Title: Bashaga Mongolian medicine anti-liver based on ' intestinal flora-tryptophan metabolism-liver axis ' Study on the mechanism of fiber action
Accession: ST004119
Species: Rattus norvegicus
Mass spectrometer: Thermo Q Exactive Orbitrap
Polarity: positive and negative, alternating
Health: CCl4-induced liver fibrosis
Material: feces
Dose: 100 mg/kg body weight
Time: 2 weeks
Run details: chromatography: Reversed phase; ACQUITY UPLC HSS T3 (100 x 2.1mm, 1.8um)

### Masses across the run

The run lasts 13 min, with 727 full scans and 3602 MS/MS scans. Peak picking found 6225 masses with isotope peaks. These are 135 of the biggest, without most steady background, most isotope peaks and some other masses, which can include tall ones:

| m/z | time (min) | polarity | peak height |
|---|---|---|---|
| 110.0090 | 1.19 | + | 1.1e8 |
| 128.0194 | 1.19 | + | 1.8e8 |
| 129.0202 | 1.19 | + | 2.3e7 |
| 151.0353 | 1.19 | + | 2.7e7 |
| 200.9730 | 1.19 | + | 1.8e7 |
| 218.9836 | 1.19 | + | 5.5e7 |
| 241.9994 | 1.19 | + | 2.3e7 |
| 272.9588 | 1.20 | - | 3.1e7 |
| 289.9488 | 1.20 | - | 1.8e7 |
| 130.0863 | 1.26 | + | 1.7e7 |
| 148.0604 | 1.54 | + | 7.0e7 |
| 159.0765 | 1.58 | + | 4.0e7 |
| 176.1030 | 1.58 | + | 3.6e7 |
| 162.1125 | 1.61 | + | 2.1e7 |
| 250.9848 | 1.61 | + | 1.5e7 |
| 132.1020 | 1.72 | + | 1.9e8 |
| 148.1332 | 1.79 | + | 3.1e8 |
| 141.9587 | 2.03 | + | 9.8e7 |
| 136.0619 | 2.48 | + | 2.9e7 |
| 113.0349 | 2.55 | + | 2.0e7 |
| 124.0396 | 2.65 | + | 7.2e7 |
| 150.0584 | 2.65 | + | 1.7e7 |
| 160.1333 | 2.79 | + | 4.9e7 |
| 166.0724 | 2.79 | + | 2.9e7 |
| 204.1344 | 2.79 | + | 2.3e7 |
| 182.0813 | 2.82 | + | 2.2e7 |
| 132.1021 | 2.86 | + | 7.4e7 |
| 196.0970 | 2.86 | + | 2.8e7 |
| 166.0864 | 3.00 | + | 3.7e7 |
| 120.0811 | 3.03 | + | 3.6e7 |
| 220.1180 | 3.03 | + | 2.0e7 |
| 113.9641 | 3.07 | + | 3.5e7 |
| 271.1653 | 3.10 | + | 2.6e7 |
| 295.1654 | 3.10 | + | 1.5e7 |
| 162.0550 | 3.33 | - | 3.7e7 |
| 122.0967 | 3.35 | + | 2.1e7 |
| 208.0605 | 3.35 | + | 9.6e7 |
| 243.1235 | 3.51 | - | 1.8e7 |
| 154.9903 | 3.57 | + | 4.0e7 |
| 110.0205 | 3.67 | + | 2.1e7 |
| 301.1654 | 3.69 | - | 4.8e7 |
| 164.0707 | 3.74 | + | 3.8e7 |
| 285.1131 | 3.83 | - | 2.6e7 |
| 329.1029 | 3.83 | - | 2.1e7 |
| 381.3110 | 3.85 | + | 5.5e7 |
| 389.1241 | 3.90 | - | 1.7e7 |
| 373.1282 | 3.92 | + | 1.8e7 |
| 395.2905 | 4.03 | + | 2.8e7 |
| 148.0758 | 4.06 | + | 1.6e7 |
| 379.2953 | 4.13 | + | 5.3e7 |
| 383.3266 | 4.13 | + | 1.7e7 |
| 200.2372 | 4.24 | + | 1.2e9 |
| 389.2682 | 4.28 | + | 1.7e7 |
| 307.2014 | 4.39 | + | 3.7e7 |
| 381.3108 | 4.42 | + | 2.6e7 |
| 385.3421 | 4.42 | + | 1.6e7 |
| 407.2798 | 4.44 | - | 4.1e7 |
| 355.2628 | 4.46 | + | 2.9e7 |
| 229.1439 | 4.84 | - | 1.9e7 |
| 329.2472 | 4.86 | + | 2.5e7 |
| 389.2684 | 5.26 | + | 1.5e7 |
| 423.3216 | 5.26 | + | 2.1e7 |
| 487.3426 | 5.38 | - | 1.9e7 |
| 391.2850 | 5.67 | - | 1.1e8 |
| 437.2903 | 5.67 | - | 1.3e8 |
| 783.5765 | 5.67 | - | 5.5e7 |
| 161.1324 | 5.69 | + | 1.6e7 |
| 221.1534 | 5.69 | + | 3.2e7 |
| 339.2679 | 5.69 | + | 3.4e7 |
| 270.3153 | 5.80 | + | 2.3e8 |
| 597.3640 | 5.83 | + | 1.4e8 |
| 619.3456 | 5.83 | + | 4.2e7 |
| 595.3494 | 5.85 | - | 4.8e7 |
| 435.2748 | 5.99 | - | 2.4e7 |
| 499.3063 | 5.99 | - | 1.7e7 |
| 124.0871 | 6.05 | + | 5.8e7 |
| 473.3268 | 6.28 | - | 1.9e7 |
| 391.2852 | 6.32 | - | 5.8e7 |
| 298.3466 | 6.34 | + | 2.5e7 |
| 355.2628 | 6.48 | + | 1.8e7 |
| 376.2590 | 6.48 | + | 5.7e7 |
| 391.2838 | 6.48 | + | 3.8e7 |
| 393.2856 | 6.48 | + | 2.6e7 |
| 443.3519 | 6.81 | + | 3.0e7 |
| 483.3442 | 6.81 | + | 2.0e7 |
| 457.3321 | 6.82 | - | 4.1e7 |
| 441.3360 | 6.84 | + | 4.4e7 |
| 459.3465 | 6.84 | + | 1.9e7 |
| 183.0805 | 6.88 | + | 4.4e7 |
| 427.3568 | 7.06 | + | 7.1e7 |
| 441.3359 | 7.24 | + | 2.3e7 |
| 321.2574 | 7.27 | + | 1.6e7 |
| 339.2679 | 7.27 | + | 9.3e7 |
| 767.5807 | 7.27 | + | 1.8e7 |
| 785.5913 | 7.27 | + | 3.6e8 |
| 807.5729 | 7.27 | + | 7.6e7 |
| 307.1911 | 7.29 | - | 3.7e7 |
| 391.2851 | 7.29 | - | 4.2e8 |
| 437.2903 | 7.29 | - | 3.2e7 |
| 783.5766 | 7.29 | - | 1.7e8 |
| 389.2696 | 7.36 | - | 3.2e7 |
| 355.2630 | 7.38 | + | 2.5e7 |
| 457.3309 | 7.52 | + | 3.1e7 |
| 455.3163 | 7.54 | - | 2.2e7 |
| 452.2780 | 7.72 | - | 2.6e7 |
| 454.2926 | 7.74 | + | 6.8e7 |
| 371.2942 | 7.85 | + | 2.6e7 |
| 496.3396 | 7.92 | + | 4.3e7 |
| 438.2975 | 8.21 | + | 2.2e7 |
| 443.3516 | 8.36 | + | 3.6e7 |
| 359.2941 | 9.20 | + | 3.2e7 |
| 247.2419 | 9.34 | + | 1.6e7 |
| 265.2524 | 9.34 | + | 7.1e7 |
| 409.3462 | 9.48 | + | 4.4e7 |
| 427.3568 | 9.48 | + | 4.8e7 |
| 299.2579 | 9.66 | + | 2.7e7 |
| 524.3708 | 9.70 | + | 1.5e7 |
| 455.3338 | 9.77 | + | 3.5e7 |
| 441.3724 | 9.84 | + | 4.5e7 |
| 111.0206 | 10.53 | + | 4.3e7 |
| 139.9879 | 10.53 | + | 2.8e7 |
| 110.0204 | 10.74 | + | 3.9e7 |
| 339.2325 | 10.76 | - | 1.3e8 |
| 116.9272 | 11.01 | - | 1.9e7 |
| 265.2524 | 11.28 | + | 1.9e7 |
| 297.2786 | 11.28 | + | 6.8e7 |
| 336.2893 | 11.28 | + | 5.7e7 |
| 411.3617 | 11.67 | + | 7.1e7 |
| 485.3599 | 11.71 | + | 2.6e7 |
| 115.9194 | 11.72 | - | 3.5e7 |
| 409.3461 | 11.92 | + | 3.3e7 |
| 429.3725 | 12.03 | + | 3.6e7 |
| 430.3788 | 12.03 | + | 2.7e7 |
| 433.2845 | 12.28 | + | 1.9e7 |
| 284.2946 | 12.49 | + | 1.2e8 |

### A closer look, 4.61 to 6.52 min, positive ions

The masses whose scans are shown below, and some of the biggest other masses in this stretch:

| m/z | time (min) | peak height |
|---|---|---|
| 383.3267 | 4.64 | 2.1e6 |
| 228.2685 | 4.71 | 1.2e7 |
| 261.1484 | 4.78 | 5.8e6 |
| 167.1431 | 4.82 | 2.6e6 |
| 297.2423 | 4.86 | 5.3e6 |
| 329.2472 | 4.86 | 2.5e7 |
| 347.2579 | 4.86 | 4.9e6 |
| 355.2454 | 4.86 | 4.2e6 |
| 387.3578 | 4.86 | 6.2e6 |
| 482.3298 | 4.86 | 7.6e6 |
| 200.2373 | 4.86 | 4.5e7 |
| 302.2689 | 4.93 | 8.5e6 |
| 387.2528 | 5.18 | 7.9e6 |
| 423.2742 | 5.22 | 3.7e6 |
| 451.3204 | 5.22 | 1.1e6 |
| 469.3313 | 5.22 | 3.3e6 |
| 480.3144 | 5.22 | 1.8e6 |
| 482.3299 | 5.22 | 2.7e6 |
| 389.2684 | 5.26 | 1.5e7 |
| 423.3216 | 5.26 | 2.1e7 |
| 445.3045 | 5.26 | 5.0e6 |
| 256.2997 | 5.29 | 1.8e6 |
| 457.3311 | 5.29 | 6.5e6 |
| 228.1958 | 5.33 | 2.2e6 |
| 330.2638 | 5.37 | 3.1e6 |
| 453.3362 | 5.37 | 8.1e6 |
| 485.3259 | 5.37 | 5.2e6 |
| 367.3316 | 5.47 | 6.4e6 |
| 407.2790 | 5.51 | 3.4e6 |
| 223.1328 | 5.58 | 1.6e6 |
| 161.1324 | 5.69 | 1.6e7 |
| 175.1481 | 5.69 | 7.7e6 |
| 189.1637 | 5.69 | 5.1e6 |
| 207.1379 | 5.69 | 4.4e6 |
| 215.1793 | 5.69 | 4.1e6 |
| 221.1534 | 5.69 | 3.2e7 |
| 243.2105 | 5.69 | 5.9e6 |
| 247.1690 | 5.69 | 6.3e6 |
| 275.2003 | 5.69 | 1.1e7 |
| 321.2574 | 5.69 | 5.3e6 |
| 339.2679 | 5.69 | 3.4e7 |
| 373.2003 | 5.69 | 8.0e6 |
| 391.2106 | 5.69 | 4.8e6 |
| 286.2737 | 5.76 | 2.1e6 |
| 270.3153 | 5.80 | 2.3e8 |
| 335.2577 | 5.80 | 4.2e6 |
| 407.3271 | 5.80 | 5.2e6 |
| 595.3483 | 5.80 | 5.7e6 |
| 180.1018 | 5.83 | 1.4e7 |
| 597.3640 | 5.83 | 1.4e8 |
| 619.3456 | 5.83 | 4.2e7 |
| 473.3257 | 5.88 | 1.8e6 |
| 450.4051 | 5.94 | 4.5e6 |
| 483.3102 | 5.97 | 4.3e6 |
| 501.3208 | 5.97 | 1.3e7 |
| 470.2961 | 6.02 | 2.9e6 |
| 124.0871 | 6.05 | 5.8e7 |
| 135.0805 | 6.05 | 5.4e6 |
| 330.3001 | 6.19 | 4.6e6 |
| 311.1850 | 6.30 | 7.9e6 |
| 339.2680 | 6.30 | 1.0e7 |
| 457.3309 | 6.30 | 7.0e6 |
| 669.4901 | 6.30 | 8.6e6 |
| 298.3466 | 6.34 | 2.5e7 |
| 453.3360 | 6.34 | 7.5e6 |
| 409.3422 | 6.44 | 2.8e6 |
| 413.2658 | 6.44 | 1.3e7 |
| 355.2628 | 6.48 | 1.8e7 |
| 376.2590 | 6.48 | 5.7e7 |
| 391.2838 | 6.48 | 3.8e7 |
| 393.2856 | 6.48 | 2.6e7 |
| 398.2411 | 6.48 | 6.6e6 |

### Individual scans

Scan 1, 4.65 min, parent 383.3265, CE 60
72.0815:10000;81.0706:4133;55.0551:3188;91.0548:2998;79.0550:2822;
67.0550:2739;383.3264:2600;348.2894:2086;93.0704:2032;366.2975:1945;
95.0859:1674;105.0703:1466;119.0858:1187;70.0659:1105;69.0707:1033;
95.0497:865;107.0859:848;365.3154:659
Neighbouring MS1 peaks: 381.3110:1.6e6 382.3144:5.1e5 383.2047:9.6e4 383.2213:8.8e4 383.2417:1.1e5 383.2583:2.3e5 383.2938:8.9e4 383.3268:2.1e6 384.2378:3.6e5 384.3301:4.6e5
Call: Ion C22H43N2O3+, likely [M+H]+ of C22H42N2O3; structure open.
Peak assignments: 55.0551 C4H7+; 67.0550 C5H7+; 69.0707 C5H9+; 70.0659 C4H8N+; 72.0815 C4H10N+; 79.0550 C6H7+; 81.0706 C6H9+; 91.0548 C7H7+; 93.0704 C7H9+; 95.0497 C6H7O+; 95.0859 C7H11+; 105.0703 C8H9+; 107.0859 C8H11+; 119.0858 C9H11+; 383.3264 C22H43N2O3+ precursor

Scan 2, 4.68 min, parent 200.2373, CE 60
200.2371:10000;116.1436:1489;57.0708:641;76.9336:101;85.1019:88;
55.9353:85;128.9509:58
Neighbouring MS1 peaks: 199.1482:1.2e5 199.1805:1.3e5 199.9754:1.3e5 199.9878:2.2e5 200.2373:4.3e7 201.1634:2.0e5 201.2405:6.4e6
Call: The ion is C13H30N+. Class: Organonitrogen compounds.
Peak assignments: 57.0708 C4H9+ (C9H21N lost); 85.1019 C6H13+ (C7H17N lost); 116.1436 C7H18N+ (C6H12 lost); 200.2371 C13H30N+ precursor

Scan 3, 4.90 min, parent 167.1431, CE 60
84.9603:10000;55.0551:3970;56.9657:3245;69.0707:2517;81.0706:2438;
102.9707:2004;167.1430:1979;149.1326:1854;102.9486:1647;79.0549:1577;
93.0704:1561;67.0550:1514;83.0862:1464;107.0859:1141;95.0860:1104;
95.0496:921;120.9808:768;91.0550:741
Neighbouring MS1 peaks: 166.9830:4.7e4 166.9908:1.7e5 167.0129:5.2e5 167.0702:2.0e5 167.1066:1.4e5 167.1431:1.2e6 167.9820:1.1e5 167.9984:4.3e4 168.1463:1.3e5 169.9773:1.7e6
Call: Ion formula probably C11H19O+.
Peak assignments: 55.0551 C4H7+ (C7H12O lost); 67.0550 C5H7+ (C6H12O lost); 69.0707 C5H9+ (C6H10O lost); 79.0549 C6H7+ (C5H12O lost); 81.0706 C6H9+ (C5H10O lost); 83.0862 C6H11+ (C5H8O lost); 91.0550 C7H7+; 93.0704 C7H9+ (C4H10O lost); 95.0496 C6H7O+ (C5H12 lost); 95.0860 C7H11+ (C4H8O lost); 107.0859 C8H11+ (C3H8O lost); 149.1326 C11H17+ (H2O lost); 167.1430 C11H19O+ precursor

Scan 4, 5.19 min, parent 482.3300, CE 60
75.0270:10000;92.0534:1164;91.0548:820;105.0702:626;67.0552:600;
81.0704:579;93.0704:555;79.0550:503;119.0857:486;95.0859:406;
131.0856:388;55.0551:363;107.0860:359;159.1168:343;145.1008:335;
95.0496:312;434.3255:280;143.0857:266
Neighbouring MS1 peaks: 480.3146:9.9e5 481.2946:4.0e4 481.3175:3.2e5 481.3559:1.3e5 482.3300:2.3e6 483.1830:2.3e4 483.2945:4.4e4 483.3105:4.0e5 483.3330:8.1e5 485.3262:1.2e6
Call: Tentatively CSCCNC(=O)CCC(C)C1CCC2C3C(O)C(O)C4CC(O)CCC4(C)C3CCC12C (C27H47NO4S, [M+H]+). Class: Steroids and steroid derivatives.
Ranked candidates for C27H47NO4S [M+H]+: CSCCNC(=O)CCC(C)C1CCC2C3C(O)C(O)C4CC(O)CCC4(C)C3CCC12C, p=0.52; CSCCNC(=O)CCC(C)C1CCC2C3C(O)CC4CC(O)CCC4(C)C3CC(O)C12C, p=0.14; not listed, p=0.34
Peak assignments: 67.0552 C5H7+; 75.0270 C3H7S+; 79.0550 C6H7+; 81.0704 C6H9+; 91.0548 C7H7+; 92.0534 C3H10NS+; 93.0704 C7H9+; 95.0859 C7H11+; 105.0702 C8H9+; 119.0857 C9H11+

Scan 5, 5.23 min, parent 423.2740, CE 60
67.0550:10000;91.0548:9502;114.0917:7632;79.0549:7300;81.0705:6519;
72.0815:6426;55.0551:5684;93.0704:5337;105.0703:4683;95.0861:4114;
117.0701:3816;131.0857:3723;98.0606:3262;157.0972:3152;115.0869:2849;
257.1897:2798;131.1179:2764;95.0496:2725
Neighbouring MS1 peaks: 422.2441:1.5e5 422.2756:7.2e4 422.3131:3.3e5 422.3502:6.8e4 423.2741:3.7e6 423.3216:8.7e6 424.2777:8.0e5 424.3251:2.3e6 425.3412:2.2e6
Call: The ion is C24H39O6+.
Peak assignments: 55.0551 C4H7+; 67.0550 C5H7+; 79.0549 C6H7+; 81.0705 C6H9+; 91.0548 C7H7+; 93.0704 C7H9+; 95.0496 C6H7O+; 95.0861 C7H11+; 105.0703 C8H9+; 117.0701 C9H9+; 131.0857 C10H11+

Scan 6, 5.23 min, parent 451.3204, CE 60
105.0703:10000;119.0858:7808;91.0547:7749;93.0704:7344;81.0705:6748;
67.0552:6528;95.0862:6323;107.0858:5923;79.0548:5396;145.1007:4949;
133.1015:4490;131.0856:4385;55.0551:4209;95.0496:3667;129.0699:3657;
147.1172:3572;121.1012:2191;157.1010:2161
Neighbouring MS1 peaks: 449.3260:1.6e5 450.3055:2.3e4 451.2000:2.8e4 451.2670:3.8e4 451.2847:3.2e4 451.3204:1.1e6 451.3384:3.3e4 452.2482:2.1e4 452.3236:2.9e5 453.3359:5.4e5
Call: The ion is C30H43O3+.
Peak assignments: 55.0551 C4H7+; 67.0552 C5H7+; 79.0548 C6H7+; 81.0705 C6H9+; 91.0547 C7H7+; 93.0704 C7H9+; 95.0496 C6H7O+; 95.0862 C7H11+; 105.0703 C8H9+; 107.0858 C8H11+; 119.0858 C9H11+; 121.1012 C9H13+; 129.0699 C10H9+; 131.0856 C10H11+; 133.1015 C10H13+; 147.1172 C11H15+; 157.1010 C12H13+

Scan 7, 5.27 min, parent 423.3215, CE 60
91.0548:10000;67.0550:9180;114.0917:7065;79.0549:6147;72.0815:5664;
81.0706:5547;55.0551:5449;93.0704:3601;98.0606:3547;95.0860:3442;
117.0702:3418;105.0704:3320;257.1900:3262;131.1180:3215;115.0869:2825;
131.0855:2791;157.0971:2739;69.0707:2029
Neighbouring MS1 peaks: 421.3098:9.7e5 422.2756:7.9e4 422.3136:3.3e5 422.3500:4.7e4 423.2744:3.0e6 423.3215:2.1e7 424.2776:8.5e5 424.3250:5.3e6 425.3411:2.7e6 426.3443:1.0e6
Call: Ion formula probably C24H43N2O4+.
Peak assignments: 55.0551 C4H7+; 67.0550 C5H7+; 69.0707 C5H9+; 72.0815 C4H10N+; 79.0549 C6H7+; 81.0706 C6H9+; 91.0548 C7H7+; 93.0704 C7H9+; 95.0860 C7H11+; 98.0606 C5H8NO+; 105.0704 C8H9+; 114.0917 C6H12NO+; 115.0869 C5H11N2O+; 117.0702 C9H9+; 131.0855 C10H11+; 131.1180 C6H15N2O+; 157.0971 C7H13N2O2+

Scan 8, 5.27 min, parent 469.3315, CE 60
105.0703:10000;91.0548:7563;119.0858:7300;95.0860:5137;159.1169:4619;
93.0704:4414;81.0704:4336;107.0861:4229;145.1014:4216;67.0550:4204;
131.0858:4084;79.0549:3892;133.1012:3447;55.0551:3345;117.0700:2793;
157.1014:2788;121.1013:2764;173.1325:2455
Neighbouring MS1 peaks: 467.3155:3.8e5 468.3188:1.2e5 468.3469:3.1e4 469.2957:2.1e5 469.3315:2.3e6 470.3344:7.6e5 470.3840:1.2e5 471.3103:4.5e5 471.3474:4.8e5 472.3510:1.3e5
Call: The ion is C30H45O4+.
Peak assignments: 55.0551 C4H7+; 67.0550 C5H7+; 79.0549 C6H7+; 81.0704 C6H9+; 91.0548 C7H7+; 93.0704 C7H9+; 95.0860 C7H11+; 105.0703 C8H9+; 107.0861 C8H11+; 117.0700 C9H9+; 119.0858 C9H11+; 121.1013 C9H13+; 131.0858 C10H11+; 133.1012 C10H13+; 145.1014 C11H13+; 157.1014 C12H13+; 159.1169 C12H15+; 173.1325 C13H17+

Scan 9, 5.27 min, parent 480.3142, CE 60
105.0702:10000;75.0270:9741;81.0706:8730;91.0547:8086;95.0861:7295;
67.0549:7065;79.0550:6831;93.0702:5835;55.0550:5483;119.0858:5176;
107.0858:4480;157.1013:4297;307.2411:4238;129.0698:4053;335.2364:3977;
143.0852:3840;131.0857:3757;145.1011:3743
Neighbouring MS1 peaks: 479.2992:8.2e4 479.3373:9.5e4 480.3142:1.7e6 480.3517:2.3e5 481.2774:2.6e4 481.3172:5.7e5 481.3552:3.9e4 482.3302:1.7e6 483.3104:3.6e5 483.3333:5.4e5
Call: Ion formula probably C27H46NO4S+.
Peak assignments: 55.0550 C4H7+; 67.0549 C5H7+; 75.0270 C3H7S+; 79.0550 C6H7+; 81.0706 C6H9+; 91.0547 C7H7+; 93.0702 C7H9+; 95.0861 C7H11+; 105.0702 C8H9+; 107.0858 C8H11+; 119.0858 C9H11+; 129.0698 C10H9+; 131.0857 C10H11+; 143.0852 C11H11+; 145.1011 C11H13+; 157.1013 C12H13+

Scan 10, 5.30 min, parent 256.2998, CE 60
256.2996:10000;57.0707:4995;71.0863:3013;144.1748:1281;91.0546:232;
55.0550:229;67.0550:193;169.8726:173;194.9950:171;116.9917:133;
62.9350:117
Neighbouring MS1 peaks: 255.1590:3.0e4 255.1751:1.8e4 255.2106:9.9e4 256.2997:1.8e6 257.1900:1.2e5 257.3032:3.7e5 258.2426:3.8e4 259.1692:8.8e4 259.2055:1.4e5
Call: The ion is C17H38N+. Class: Organonitrogen compounds.
Peak assignments: 55.0550 C4H7+; 57.0707 C4H9+ (C13H29N lost); 71.0863 C5H11+ (C12H27N lost); 144.1748 C9H22N+ (C8H16 lost); 256.2996 C17H38N+ precursor

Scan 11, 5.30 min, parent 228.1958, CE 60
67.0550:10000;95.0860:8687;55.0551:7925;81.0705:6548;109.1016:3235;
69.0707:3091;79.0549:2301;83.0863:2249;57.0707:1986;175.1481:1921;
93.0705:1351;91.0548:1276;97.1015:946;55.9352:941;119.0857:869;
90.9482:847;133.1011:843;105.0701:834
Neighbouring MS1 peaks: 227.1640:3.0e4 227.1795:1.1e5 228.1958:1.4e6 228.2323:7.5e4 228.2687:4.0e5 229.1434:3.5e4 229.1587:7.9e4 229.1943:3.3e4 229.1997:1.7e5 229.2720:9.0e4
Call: The ion is C13H26NO2+.
Peak assignments: 55.0551 C4H7+ (C9H19NO2 lost); 57.0707 C4H9+ (C9H17NO2 lost); 67.0550 C5H7+ (C8H19NO2 lost); 69.0707 C5H9+ (C8H17NO2 lost); 79.0549 C6H7+; 81.0705 C6H9+ (C7H17NO2 lost); 83.0863 C6H11+ (C7H15NO2 lost); 91.0548 C7H7+; 93.0705 C7H9+; 95.0860 C7H11+ (C6H15NO2 lost); 97.1015 C7H13+ (C6H13NO2 lost); 105.0701 C8H9+; 109.1016 C8H13+ (C5H13NO2 lost); 119.0857 C9H11+; 133.1011 C10H13+; 175.1481 C13H19+ (2 H2O + NH3 lost)

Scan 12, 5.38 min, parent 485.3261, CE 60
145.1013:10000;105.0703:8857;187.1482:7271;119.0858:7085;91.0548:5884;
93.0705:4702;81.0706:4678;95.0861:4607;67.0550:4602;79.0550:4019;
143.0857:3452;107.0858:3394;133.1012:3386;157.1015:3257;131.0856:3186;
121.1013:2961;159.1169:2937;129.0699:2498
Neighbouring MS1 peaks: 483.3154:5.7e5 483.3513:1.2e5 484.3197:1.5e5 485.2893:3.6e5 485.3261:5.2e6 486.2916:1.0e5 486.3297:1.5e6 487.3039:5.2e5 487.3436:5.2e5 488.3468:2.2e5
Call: The ion is C30H45O5+.
Peak assignments: 67.0550 C5H7+; 79.0550 C6H7+; 81.0706 C6H9+; 91.0548 C7H7+; 93.0705 C7H9+; 95.0861 C7H11+; 105.0703 C8H9+; 107.0858 C8H11+; 119.0858 C9H11+; 121.1013 C9H13+; 129.0699 C10H9+; 131.0856 C10H11+; 133.1012 C10H13+; 143.0857 C11H11+; 145.1013 C11H13+; 157.1015 C12H13+; 159.1169 C12H15+; 187.1482 C14H19+

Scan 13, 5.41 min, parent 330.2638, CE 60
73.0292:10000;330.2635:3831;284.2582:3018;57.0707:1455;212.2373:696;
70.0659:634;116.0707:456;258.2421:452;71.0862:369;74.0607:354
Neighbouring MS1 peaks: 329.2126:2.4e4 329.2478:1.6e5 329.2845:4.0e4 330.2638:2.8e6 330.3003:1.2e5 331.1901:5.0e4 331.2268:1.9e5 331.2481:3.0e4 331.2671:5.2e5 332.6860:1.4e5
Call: The ion is C18H36NO4+.
Peak assignments: 57.0707 C4H9+; 70.0659 C4H8N+; 73.0292 C3H5O2+; 116.0707 C5H10NO2+; 212.2373 C14H30N+ (C4H6O4 lost); 330.2635 C18H36NO4+ precursor

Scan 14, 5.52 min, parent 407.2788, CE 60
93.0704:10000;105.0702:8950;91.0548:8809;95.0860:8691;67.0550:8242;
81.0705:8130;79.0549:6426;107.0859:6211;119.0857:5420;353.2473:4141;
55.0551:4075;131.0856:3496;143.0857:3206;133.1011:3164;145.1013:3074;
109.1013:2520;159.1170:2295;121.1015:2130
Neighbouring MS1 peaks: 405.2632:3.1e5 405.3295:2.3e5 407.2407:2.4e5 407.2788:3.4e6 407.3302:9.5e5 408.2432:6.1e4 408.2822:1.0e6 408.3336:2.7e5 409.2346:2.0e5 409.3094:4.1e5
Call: The ion is C24H39O5+. Class: Steroids and steroid derivatives.
Peak assignments: 55.0551 C4H7+; 67.0550 C5H7+; 79.0549 C6H7+; 81.0705 C6H9+; 91.0548 C7H7+; 93.0704 C7H9+; 95.0860 C7H11+; 105.0702 C8H9+; 107.0859 C8H11+; 109.1013 C8H13+; 119.0857 C9H11+; 121.1015 C9H13+; 131.0856 C10H11+; 133.1011 C10H13+; 143.0857 C11H11+; 145.1013 C11H13+; 159.1170 C12H15+

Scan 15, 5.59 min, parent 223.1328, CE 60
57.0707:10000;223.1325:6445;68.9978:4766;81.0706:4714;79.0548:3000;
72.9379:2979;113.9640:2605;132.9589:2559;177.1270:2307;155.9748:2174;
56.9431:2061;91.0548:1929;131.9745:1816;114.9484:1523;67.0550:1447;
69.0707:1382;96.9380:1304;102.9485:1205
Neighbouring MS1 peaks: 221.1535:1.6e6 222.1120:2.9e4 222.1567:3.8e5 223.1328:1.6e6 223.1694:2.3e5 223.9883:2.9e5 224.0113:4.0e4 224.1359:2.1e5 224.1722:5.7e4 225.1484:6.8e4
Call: The ion is C13H19O3+.
Peak assignments: 57.0707 C4H9+ (C9H10O3 lost); 67.0550 C5H7+ (C8H12O3 lost); 68.9978 C3HO2+ (C10H18O lost); 69.0707 C5H9+ (C8H10O3 lost); 79.0548 C6H7+ (C7H12O3 lost); 81.0706 C6H9+ (C7H10O3 lost); 91.0548 C7H7+ (C6H12O3 lost); 223.1325 C13H19O3+ precursor

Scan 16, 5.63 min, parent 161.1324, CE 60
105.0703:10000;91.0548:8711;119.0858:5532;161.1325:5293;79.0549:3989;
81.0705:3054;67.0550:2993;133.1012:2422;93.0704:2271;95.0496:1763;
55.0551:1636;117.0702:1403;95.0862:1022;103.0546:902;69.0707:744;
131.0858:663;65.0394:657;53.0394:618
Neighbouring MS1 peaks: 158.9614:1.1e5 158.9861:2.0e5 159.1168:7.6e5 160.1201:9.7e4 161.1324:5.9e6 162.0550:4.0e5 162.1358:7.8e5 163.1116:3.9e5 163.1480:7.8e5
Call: The ion is C12H17+.
Peak assignments: 53.0394 C4H5+ (C8H12 lost); 55.0551 C4H7+ (C8H10 lost); 65.0394 C5H5+ (C7H12 lost); 67.0550 C5H7+ (C7H10 lost); 69.0707 C5H9+ (C7H8 lost); 79.0549 C6H7+ (C6H10 lost); 81.0705 C6H9+ (C6H8 lost); 91.0548 C7H7+ (C5H10 lost); 93.0704 C7H9+ (C5H8 lost); 95.0862 C7H11+ (C5H6 lost); 103.0546 C8H7+ (C4H10 lost); 105.0703 C8H9+ (C4H8 lost); 117.0702 C9H9+ (C3H8 lost); 119.0858 C9H11+ (C3H6 lost); 131.0858 C10H11+ (C2H6 lost); 133.1012 C10H13+ (C2H4 lost); 161.1325 C12H17+ precursor

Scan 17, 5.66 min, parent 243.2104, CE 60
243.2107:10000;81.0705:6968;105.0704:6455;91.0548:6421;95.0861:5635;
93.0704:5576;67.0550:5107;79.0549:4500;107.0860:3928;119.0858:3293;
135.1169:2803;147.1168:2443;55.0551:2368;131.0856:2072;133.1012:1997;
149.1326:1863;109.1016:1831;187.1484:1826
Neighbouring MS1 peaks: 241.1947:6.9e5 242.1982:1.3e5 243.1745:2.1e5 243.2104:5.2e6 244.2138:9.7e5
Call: The ion is C18H27+.
Peak assignments: 55.0551 C4H7+ (C14H20 lost); 67.0550 C5H7+ (C13H20 lost); 79.0549 C6H7+ (C12H20 lost); 81.0705 C6H9+ (C12H18 lost); 91.0548 C7H7+ (C11H20 lost); 93.0704 C7H9+ (C11H18 lost); 95.0861 C7H11+ (C11H16 lost); 105.0704 C8H9+ (C10H18 lost); 107.0860 C8H11+ (C10H16 lost); 109.1016 C8H13+ (C10H14 lost); 119.0858 C9H11+ (C9H16 lost); 131.0856 C10H11+ (C8H16 lost); 133.1012 C10H13+ (C8H14 lost); 135.1169 C10H15+ (C8H12 lost); 147.1168 C11H15+ (C7H12 lost); 149.1326 C11H17+ (C7H10 lost); 187.1484 C14H19+ (C4H8 lost); 243.2107 C18H27+ precursor

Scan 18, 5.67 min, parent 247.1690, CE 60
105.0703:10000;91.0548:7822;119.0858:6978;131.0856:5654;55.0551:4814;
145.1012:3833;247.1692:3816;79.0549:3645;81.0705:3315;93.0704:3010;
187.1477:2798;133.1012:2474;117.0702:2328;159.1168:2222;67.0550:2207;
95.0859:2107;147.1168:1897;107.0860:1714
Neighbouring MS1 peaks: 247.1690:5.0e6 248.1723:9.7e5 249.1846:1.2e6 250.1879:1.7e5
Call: The ion is C16H23O2+.
Peak assignments: 55.0551 C4H7+ (C12H16O2 lost); 67.0550 C5H7+ (C11H16O2 lost); 79.0549 C6H7+ (C10H16O2 lost); 81.0705 C6H9+ (C10H14O2 lost); 91.0548 C7H7+ (C9H16O2 lost); 93.0704 C7H9+ (C9H14O2 lost); 95.0859 C7H11+ (C9H12O2 lost); 105.0703 C8H9+ (C8H14O2 lost); 107.0860 C8H11+ (C8H12O2 lost); 117.0702 C9H9+ (C7H14O2 lost); 119.0858 C9H11+ (C7H12O2 lost); 131.0856 C10H11+ (C6H12O2 lost); 133.1012 C10H13+ (C6H10O2 lost); 145.1012 C11H13+ (C5H10O2 lost); 147.1168 C11H15+ (C5H8O2 lost); 159.1168 C12H15+ (C4H8O2 lost); 247.1692 C16H23O2+ precursor

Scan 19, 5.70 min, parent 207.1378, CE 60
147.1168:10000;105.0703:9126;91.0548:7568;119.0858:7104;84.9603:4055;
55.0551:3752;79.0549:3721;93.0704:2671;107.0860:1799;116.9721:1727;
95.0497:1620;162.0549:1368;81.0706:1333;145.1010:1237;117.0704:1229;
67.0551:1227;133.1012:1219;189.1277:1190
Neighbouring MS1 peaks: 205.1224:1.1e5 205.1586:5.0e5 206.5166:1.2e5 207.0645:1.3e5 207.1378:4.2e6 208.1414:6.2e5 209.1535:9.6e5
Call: The ion is C13H19O2+.
Peak assignments: 55.0551 C4H7+ (C9H12O2 lost); 67.0551 C5H7+ (C8H12O2 lost); 79.0549 C6H7+ (C7H12O2 lost); 81.0706 C6H9+ (C7H10O2 lost); 91.0548 C7H7+ (C6H12O2 lost); 93.0704 C7H9+ (C6H10O2 lost); 95.0497 C6H7O+ (C7H12O lost); 105.0703 C8H9+ (C5H10O2 lost); 107.0860 C8H11+ (C5H8O2 lost); 117.0704 C9H9+ (C4H10O2 lost); 119.0858 C9H11+ (C4H8O2 lost); 133.1012 C10H13+ (C3H6O2 lost); 145.1010 C11H13+ (C2H6O2 lost); 147.1168 C11H15+ (C2H4O2 lost); 189.1277 C13H17O+ (H2O lost)

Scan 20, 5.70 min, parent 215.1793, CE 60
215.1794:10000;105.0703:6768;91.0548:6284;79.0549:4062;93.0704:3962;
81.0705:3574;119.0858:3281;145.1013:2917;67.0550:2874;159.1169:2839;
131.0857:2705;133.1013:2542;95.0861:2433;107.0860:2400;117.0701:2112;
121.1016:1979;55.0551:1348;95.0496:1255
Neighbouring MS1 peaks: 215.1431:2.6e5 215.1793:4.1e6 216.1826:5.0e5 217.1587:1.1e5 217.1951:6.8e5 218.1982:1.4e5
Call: The ion is C16H23+.
Peak assignments: 55.0551 C4H7+ (C12H16 lost); 67.0550 C5H7+ (C11H16 lost); 79.0549 C6H7+ (C10H16 lost); 81.0705 C6H9+ (C10H14 lost); 91.0548 C7H7+ (C9H16 lost); 93.0704 C7H9+ (C9H14 lost); 95.0861 C7H11+ (C9H12 lost); 105.0703 C8H9+ (C8H14 lost); 107.0860 C8H11+ (C8H12 lost); 117.0701 C9H9+ (C7H14 lost); 119.0858 C9H11+ (C7H12 lost); 121.1016 C9H13+ (C7H10 lost); 131.0857 C10H11+ (C6H12 lost); 133.1013 C10H13+ (C6H10 lost); 145.1013 C11H13+ (C5H10 lost); 159.1169 C12H15+ (C4H8 lost); 215.1794 C16H23+ precursor

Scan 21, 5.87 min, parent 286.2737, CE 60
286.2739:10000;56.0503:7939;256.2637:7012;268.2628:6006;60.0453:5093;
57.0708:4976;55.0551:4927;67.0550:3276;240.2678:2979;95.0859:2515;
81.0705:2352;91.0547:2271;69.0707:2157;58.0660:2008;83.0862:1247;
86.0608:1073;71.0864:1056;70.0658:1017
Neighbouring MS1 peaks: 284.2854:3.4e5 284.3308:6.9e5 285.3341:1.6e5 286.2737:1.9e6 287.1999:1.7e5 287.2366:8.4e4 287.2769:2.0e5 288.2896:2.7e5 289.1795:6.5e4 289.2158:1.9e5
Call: The ion is C17H36NO2+. Class: Organooxygen compounds.
Peak assignments: 55.0551 C4H7+; 56.0503 C3H6N+; 57.0708 C4H9+; 58.0660 C3H8N+; 60.0453 C2H6NO+; 67.0550 C5H7+; 69.0707 C5H9+; 70.0658 C4H8N+; 71.0864 C5H11+; 81.0705 C6H9+; 83.0862 C6H11+; 86.0608 C4H8NO+; 91.0547 C7H7+; 95.0859 C7H11+; 256.2637 C16H34NO+ (CH2O lost); 286.2739 C17H36NO2+ precursor

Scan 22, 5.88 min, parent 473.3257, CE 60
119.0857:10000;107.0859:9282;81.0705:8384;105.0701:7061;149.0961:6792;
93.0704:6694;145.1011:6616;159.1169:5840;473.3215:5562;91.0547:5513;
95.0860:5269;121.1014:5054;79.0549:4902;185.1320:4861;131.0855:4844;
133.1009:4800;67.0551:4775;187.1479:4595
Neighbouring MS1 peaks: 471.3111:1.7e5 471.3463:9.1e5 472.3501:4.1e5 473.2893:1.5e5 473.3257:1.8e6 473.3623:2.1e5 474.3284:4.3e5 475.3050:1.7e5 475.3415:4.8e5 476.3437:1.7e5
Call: Fragments with one fitting formula: 121.1014 C9H13+, 119.0857 C9H11+, 107.0859 C8H11+, 105.0701 C8H9+, 95.0860 C7H11+, 93.0704 C7H9+, 91.0547 C7H7+, 81.0705 C6H9+, 79.0549 C6H7+. Commonly read as 91.0547 (benzyl or tropylium), though other structures fit.

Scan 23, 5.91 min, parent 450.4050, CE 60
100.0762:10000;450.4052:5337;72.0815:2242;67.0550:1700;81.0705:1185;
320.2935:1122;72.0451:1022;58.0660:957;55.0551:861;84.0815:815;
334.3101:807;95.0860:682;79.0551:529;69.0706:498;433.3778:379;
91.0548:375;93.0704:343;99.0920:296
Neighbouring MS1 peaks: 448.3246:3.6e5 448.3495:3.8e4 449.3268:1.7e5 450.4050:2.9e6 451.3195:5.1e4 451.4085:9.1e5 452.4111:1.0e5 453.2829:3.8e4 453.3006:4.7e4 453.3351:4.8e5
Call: Ion C27H52N3O2+, likely [M+H]+ of C27H51N3O2; structure open.
Ranked candidates for C27H51N3O2 [M+H]+: CCCCCC=CCC=CCCCCCCCC(=O)NCCCCNCCCNC(C)=O (in silico), p=0.17; not listed, p=0.83
Peak assignments: 55.0551 C4H7+; 58.0660 C3H8N+; 67.0550 C5H7+; 69.0706 C5H9+; 72.0451 C3H6NO+; 72.0815 C4H10N+; 79.0551 C6H7+; 81.0705 C6H9+; 84.0815 C5H10N+; 95.0860 C7H11+; 100.0762 C5H10NO+; 450.4052 C27H52N3O2+ precursor

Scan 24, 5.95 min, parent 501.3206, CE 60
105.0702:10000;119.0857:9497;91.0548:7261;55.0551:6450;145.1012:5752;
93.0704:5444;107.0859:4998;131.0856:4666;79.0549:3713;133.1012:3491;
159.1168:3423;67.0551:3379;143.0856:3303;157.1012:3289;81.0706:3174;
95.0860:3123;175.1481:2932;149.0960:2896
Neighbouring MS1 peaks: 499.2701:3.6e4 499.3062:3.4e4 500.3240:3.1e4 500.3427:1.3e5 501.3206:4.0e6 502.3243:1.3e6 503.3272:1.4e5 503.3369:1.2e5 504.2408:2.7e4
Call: The ion is C30H45O6+.
Peak assignments: 55.0551 C4H7+; 67.0551 C5H7+; 79.0549 C6H7+; 81.0706 C6H9+; 91.0548 C7H7+; 93.0704 C7H9+; 95.0860 C7H11+; 105.0702 C8H9+; 107.0859 C8H11+; 119.0857 C9H11+; 131.0856 C10H11+; 133.1012 C10H13+; 143.0856 C11H11+; 145.1012 C11H13+; 149.0960 C10H13O+; 157.1012 C12H13+; 159.1168 C12H15+; 175.1481 C13H19+

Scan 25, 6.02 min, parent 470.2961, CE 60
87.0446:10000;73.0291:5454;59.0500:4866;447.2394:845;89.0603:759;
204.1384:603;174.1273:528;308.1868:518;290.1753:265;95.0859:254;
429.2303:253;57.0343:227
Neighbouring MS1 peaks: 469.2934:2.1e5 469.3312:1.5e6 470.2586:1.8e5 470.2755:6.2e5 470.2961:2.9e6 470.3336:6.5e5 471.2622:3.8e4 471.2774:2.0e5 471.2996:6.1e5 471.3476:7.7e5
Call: Ion formula probably C21H44NO10+.
Peak assignments: 59.0500 C3H7O+; 73.0291 C3H5O2+; 87.0446 C4H7O2+; 89.0603 C4H9O2+; 204.1384 C13H18NO+

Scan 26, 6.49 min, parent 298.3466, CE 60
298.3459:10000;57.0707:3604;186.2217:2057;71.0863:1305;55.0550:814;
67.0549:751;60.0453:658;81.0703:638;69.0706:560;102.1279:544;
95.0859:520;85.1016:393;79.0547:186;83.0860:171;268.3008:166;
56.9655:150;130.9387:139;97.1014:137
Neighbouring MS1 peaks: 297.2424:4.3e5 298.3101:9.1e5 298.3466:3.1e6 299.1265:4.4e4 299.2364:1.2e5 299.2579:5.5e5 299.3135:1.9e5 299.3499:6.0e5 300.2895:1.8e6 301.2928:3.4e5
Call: Fragments with one fitting formula: 102.1279 C6H16N+, 95.0859 C7H11+, 85.1016 C6H13+, 81.0703 C6H9+, 79.0547 C6H7+, 71.0863 C5H11+, 69.0706 C5H9+, 67.0549 C5H7+.

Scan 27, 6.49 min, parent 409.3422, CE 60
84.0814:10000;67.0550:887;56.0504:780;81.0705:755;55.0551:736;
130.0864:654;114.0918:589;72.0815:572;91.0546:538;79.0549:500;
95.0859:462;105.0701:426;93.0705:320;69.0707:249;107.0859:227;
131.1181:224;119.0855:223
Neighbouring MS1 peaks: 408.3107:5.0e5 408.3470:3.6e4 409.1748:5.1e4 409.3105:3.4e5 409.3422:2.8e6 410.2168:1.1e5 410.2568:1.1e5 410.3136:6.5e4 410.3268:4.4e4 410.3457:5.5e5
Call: Ion C24H45N2O3+, likely [M+H]+ of C24H44N2O3; structure open. Class: Carboxylic acids and derivatives. A better scan would help confirm this.
Peak assignments: 55.0551 C4H7+; 56.0504 C3H6N+; 67.0550 C5H7+; 72.0815 C4H10N+; 79.0549 C6H7+; 81.0705 C6H9+; 84.0814 C5H10N+; 91.0546 C7H7+; 95.0859 C7H11+; 105.0701 C8H9+; 114.0918 C6H12NO+; 130.0864 C6H12NO2+

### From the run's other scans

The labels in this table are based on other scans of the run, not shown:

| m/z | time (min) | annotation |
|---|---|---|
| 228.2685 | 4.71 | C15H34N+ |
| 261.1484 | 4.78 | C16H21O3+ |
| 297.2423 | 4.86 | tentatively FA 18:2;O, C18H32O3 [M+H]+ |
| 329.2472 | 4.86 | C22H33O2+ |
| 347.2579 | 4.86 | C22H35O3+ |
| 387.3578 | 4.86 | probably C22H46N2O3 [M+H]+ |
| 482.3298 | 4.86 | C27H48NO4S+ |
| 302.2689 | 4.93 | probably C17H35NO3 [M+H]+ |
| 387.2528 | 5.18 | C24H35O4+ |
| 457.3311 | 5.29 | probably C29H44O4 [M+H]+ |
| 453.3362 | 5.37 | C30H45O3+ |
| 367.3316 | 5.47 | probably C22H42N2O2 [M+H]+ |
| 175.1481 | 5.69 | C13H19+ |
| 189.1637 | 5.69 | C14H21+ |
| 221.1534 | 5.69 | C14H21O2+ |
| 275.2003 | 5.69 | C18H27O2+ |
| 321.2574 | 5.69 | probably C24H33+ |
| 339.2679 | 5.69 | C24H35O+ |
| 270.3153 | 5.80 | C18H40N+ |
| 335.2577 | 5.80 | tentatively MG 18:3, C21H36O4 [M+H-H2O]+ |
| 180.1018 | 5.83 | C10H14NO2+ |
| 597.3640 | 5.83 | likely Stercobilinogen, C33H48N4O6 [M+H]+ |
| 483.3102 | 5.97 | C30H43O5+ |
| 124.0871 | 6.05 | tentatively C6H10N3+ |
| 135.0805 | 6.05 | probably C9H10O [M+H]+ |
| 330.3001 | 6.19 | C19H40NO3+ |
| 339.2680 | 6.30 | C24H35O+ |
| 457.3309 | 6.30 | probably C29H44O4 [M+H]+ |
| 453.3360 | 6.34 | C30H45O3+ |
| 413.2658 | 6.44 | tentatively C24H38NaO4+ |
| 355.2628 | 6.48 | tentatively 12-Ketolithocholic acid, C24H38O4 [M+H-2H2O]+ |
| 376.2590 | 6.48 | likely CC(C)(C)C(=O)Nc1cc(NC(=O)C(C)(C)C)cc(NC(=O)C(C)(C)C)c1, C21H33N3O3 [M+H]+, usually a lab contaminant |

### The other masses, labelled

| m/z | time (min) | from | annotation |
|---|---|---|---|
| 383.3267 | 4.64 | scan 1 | probably C22H42N2O3 [M+H]+ |
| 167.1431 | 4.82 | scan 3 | tentatively C11H19O+ |
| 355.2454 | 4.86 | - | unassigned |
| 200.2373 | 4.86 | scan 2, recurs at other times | C13H30N+ (perhaps background, or a peak's tail) |
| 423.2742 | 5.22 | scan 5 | C24H39O6+ |
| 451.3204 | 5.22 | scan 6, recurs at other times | C30H43O3+ (perhaps background, or a peak's tail) |
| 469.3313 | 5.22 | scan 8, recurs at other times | C30H45O4+ (perhaps background, or a peak's tail) |
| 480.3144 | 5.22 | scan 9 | tentatively C27H46NO4S+ |
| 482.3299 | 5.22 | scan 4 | tentatively CSCCNC(=O)CCC(C)C1CCC2C3C(O)C(O)C4CC(O)CCC4(C)C3CCC12C, C27H47NO4S [M+H]+ |
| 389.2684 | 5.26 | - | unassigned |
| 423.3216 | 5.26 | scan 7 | tentatively C24H43N2O4+ |
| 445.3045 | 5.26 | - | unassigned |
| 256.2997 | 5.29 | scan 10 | C17H38N+ |
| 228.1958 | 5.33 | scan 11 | C13H26NO2+ |
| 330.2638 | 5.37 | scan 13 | C18H36NO4+ |
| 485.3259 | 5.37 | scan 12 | C30H45O5+ |
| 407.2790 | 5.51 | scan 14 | C24H39O5+ |
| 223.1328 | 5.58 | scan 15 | C13H19O3+ |
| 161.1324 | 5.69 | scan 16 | C12H17+ |
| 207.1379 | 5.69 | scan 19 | C13H19O2+ |
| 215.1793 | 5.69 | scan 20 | C16H23+ |
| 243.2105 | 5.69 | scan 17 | C18H27+ |
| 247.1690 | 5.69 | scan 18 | C16H23O2+ |
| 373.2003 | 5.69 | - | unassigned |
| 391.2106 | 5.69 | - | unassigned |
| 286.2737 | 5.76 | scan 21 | C17H36NO2+ |
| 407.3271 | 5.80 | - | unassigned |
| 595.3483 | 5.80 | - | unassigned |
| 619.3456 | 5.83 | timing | probably [M+Na]+ of the molecule that gives 597.3640 (likely Stercobilinogen) |
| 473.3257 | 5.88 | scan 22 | unassigned |
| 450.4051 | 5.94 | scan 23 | probably C27H51N3O2 [M+H]+ |
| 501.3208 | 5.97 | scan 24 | C30H45O6+ |
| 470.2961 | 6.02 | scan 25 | tentatively C21H44NO10+ |
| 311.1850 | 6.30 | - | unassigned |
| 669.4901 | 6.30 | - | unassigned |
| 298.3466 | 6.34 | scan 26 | unassigned |
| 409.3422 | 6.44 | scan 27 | probably C24H44N2O3 [M+H]+ |
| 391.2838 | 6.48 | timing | probably [M+H]+ of the molecule that gives 355.2628 (tentatively 12-Ketolithocholic acid) |
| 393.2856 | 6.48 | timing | probably [M+NH4]+ of the molecule that gives 376.2590 (C21H33N3O3), usually a lab contaminant |
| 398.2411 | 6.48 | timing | probably [M+Na]+ of the molecule that gives 376.2590 (C21H33N3O3), usually a lab contaminant |

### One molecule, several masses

- At 5.83 min, 2 masses probably come from one molecule, likely Stercobilinogen (C33H48N4O6): 597.3640 [M+H]+ and 619.3456 [M+Na]+.
- At 6.48 min, 3 masses probably come from one molecule, likely CC(C)(C)C(=O)Nc1cc(NC(=O)C(C)(C)C)cc(NC(=O)C(C)(C)C)c1 (C21H33N3O3), usually a lab contaminant: 376.2590 [M+H]+, 398.2411 [M+Na]+ and 393.2856 [M+NH4]+.
- At 6.48 min, 2 masses probably come from one molecule, tentatively 12-Ketolithocholic acid (C24H38O4): 355.2628 [M+H-2H2O]+ and 391.2838 [M+H]+.